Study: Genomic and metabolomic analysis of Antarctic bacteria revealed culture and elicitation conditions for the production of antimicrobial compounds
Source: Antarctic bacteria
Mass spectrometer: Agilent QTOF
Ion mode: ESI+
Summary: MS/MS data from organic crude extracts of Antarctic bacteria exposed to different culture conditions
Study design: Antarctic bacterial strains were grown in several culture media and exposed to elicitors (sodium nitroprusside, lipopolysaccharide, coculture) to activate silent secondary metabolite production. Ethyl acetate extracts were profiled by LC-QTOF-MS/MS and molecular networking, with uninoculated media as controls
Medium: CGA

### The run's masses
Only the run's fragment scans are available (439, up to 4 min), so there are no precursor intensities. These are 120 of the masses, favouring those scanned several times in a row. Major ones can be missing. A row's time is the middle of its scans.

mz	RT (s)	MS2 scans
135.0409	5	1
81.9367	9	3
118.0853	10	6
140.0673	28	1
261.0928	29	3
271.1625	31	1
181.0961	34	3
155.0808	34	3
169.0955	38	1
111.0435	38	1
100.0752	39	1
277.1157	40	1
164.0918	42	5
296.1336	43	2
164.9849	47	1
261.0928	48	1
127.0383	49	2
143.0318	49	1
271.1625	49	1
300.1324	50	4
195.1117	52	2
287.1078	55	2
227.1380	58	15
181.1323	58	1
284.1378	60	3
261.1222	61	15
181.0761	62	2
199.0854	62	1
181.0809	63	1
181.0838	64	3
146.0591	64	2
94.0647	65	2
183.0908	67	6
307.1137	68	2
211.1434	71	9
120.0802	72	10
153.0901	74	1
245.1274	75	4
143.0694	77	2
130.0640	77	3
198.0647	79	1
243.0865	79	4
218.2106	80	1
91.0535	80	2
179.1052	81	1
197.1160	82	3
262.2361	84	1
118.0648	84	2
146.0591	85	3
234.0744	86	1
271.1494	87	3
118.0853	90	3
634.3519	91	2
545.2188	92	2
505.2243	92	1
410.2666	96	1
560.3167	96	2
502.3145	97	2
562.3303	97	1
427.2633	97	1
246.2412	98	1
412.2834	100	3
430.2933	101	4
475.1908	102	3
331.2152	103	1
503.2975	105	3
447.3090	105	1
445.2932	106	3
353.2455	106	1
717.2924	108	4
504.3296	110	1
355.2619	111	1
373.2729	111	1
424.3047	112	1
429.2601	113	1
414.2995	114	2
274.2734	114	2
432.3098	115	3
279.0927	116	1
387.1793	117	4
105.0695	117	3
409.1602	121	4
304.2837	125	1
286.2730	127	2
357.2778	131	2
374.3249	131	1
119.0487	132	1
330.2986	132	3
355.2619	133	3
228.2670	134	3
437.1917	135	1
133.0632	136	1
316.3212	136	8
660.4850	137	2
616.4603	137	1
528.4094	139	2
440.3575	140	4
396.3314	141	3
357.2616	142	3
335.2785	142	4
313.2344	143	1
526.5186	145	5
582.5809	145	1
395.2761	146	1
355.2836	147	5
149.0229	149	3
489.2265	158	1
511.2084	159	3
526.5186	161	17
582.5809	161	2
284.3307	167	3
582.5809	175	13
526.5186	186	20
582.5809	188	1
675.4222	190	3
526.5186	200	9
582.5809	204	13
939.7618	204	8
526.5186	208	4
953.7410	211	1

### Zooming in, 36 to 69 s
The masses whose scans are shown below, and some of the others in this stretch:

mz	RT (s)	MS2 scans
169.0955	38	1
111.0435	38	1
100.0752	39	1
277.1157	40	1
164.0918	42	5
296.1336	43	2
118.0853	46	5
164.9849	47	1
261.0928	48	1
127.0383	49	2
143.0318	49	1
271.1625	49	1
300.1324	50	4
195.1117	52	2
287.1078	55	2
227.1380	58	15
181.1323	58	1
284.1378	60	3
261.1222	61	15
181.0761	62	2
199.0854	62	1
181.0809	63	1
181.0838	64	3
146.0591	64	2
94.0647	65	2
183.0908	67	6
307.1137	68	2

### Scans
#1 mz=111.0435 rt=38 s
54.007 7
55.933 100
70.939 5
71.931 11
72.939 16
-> Ion formula probably C6H7O2+. Another ion of the same compound would help confirm this. Much of the strong signal is not assigned to this ion.

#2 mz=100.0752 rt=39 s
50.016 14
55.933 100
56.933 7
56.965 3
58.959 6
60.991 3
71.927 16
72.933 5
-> Ion formula probably C5H10NO+. Much of the strong signal is not assigned to this ion.

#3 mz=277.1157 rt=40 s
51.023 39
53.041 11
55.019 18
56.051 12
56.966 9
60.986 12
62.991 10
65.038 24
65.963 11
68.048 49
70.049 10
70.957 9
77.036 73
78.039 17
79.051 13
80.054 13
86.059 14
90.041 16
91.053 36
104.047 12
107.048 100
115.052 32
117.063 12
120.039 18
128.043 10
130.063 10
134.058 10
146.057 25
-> [M+H]+ of C14H16N2O4; a weak lead is cyclo(3-Hydroxy-Pro-Tyr), O=C1NC(Cc2ccc(O)cc2)C(=O)N2CC(O)CC12 or something close to it. Estimated probability 0.56. Likely class: Carboxylic acids and derivatives.
Peak formulas, by exact mass: m/z 51.023 C4H3+; m/z 55.019 C3H3O+; m/z 56.051 C3H6N+; m/z 65.038 C5H5+; m/z 68.048 C4H6N+; m/z 86.059 C4H8NO+; m/z 91.053 C7H7+; m/z 107.048 C7H7O+; m/z 130.063 C9H8N+; m/z 134.058 C8H8NO+

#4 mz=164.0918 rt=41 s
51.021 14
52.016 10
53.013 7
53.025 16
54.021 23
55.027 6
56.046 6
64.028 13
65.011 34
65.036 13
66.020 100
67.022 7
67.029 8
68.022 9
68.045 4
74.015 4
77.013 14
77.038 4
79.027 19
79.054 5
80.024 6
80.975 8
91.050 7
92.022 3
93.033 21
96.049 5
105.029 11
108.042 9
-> [M+H]+ of C7H9N5; best candidate, uncertain: 6-dimethylaminopurine, CN(C)c1ncnc2nc[nH]c12. A better scan would help confirm this. Estimated probability 0.51.
Peak formulas, by exact mass: m/z 53.013 C2HN2+; m/z 67.029 C3H3N2+; m/z 77.013 C4HN2+; m/z 80.024 C3H2N3+
Structure candidates for C7H9N5 [M+H]+, most likely first: 6-dimethylaminopurine, CN(C)c1ncnc2nc[nH]c12 51%; N,N-dimethylpurin-4-amine, CN(C)C12N=CN=CC1=NC=N2 3%; not listed 46%

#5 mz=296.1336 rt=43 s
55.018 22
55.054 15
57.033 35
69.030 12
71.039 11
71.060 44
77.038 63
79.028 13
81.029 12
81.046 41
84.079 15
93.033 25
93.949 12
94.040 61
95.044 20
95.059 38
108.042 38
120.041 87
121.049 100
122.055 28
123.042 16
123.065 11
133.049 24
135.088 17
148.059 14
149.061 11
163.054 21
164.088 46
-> Likely N6,N6-Dimethyladenosine, CN(C)c1ncnc2c1ncn2C1OC(CO)C(O)C1O (C12H17N5O4, [M+H]+). Estimated probability 0.77.
Peak formulas, by exact mass: m/z 55.018 C3H3O+; m/z 55.054 C4H7+; m/z 57.033 C3H5O+; m/z 71.060 C3H7N2+; m/z 77.038 C6H5+; m/z 79.028 C4H3N2+; m/z 81.046 C4H5N2+; m/z 93.033 C6H5O+; m/z 94.040 C4H4N3+; m/z 95.059 C5H7N2+; m/z 133.049 C5H9O4+ from *C1OC(CO)C(O)C1O
Structure candidates for C12H17N5O4 [M+H]+, most likely first: N6,N6-Dimethyladenosine, CN(C)c1ncnc2c1ncn2C1OC(CO)C(O)C1O 77%; not listed 23%

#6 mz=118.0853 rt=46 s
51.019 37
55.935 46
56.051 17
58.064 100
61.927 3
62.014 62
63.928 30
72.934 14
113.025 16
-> The ion is C5H12NO2+. A better scan would help confirm this. Much of the strong signal is not assigned to this ion.

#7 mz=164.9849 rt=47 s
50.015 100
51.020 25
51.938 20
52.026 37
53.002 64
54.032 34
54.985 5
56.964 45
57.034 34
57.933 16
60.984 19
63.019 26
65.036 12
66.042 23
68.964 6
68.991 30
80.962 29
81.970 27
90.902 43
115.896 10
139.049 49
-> By mass alone: 57.034 C3H5O+.

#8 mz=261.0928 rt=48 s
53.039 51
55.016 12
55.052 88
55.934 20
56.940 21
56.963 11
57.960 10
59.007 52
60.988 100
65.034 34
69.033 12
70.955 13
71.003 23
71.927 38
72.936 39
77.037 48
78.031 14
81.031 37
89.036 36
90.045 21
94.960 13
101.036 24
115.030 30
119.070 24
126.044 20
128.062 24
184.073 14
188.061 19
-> Mass differences fit C6H12O6 to 81.031. By mass alone: 119.070 C5H11O3+, 55.052 C4H7+, 55.016 C3H3O+, 53.039 C4H5+.

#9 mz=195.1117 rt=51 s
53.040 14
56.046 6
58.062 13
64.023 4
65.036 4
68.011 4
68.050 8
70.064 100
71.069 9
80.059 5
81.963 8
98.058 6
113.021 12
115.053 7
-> [M+H]+ of C10H14N2O2; a weak lead is O=C1C2CCCN2C(=O)C2CCCN12 or something close to it. A better scan would help confirm this. Estimated probability 0.57.
Peak formulas, by exact mass: m/z 68.050 C4H6N+; m/z 70.064 C4H8N+; m/z 98.058 C5H8NO+; m/z 115.053 C9H7+

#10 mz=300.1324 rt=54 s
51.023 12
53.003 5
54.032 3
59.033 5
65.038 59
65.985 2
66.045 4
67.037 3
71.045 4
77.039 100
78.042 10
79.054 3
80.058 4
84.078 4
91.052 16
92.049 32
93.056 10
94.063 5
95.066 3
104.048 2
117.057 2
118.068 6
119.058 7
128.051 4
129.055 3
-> Ion C16H18N3O3+, likely [M+H]+ of C16H17N3O3; structure open. Estimated probability 0.75.
Peak formulas, by exact mass: m/z 51.023 C4H3+; m/z 53.003 C3HO+; m/z 65.038 C5H5+; m/z 77.039 C6H5+; m/z 92.049 C6H6N+; m/z 93.056 C3H9O3+

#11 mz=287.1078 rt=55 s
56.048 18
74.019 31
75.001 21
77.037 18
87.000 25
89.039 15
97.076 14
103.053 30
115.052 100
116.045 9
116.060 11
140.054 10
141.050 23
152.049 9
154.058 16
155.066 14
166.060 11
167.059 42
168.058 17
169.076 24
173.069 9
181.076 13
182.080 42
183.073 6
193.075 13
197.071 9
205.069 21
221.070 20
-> Mass differences fit C5H8O4 to 155.066, C6H10O4 to 141.050. By mass alone: 56.048 C3H6N+.

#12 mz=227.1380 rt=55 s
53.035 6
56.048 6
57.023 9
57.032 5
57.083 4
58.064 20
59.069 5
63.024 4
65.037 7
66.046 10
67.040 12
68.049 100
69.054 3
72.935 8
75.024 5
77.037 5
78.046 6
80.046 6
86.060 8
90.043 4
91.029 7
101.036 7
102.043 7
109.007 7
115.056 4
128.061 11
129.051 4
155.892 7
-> Ion C11H19N2O3+, likely [M+H]+ of C11H18N2O3; structure open. Estimated probability 0.88.
Peak formulas, by exact mass: m/z 56.048 C3H6N+; m/z 58.064 C3H8N+; m/z 63.024 C5H3+; m/z 65.037 C5H5+; m/z 68.049 C4H6N+; m/z 77.037 C6H5+; m/z 86.060 C4H8NO+; m/z 91.029 C5H3N2+; m/z 101.036 C3H5N2O2+
Structure candidates for C11H18N2O3 [M+H]+, most likely first: CC(C)CC1NC(=O)C2C(O)CCN2C1=O 10%; cyclo(L-Leu-L-4-Hyp), CC(C)CC1NC(=O)C2CC(O)CN2C1=O 9%; CCC(C)C1NC(=O)C2C(O)CCN2C1=O 6%; CCC(C)C1NC(=O)C2CC(O)CN2C1=O 4%; not listed 71%

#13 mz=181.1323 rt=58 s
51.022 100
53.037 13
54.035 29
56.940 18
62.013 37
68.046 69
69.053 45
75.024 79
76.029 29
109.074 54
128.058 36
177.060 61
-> Ion C10H17N2O+, likely [M+H]+ of C10H16N2O; structure open. A better scan would help confirm this. Estimated probability 0.85.
Peak formulas, by exact mass: m/z 51.022 C4H3+; m/z 53.037 C4H5+; m/z 54.035 C3H4N+; m/z 109.074 C6H9N2+

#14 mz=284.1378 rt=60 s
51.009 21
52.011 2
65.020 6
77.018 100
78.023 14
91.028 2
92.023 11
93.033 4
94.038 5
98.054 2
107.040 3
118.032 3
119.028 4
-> The ion is C16H18N3O2+. A better scan would help confirm this. Much of the strong signal is not assigned to this ion.

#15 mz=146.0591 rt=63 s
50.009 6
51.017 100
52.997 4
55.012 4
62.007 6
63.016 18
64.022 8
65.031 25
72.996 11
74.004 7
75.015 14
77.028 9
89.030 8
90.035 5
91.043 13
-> The ion is C9H8NO+. Much of the strong signal is not assigned to this ion.

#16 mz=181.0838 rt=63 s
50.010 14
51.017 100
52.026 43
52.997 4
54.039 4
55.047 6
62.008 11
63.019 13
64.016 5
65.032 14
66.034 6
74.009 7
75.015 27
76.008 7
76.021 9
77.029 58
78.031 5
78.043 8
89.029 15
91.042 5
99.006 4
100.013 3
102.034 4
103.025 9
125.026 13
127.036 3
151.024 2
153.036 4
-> Ion formula probably C10H13O3+. Much of the strong signal is not assigned to this ion.

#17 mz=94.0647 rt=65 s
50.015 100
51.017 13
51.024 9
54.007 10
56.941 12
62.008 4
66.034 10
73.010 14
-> [M+H]+ of C6H7N; best candidate, uncertain: Aniline, Nc1ccccc1. Estimated probability 0.66.
Peak formulas, by exact mass: m/z 51.024 C4H3+; m/z 66.034 C4H4N+
Structure candidates for C6H7N [M+H]+, most likely first: Aniline, Nc1ccccc1 66%; 2-Methylpyridine, Cc1ccccn1 11%; not listed 23%

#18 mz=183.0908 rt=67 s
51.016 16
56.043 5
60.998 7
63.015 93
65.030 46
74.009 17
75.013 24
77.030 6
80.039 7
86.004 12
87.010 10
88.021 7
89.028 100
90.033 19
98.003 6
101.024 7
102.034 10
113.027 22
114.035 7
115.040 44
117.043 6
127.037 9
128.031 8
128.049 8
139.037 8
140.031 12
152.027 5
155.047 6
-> Ion formula probably C12H11N2+. A better scan would help confirm this. Much of the strong signal is not assigned to this ion.

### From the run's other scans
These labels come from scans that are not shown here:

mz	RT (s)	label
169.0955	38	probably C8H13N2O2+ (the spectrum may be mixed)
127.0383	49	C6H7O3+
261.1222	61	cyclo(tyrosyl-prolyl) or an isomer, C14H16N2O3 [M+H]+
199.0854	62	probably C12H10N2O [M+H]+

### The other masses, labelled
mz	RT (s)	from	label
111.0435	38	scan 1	tentatively C6H7O2+ (the spectrum may be mixed)
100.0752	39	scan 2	tentatively C5H10NO+ (the spectrum may be mixed)
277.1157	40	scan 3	tentatively cyclo(3-Hydroxy-Pro-Tyr) or an isomer, C14H16N2O4 [M+H]+
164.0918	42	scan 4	tentatively 6-dimethylaminopurine, C7H9N5 [M+H]+
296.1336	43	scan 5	likely N6,N6-Dimethyladenosine, C12H17N5O4 [M+H]+
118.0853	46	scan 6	probably C5H12NO2+ (the spectrum may be mixed)
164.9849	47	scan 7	unassigned
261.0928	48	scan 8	unassigned
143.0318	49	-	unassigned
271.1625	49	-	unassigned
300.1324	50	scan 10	probably C16H17N3O3 [M+H]+
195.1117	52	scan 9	tentatively O=C1C2CCCN2C(=O)C2CCCN12 or an isomer, C10H14N2O2 [M+H]+
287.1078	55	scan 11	unassigned
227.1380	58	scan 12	probably C11H18N2O3 [M+H]+
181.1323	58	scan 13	probably C10H16N2O [M+H]+
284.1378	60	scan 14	probably C16H18N3O2+ (the spectrum may be mixed)
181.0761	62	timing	probably [M+H-H2O]+ of the molecule that gives 199.0854 (C12H10N2O)
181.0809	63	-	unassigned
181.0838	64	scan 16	tentatively C10H13O3+ (the spectrum may be mixed)
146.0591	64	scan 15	probably C9H8NO+ (the spectrum may be mixed)
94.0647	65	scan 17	tentatively Aniline, C6H7N [M+H]+
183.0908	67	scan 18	tentatively C12H11N2+ (the spectrum may be mixed)
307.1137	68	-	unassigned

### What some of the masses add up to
- At 62 s, 2 masses probably come from one molecule, C12H10N2O: 199.0854 [M+H]+ and 181.0761 [M+H-H2O]+.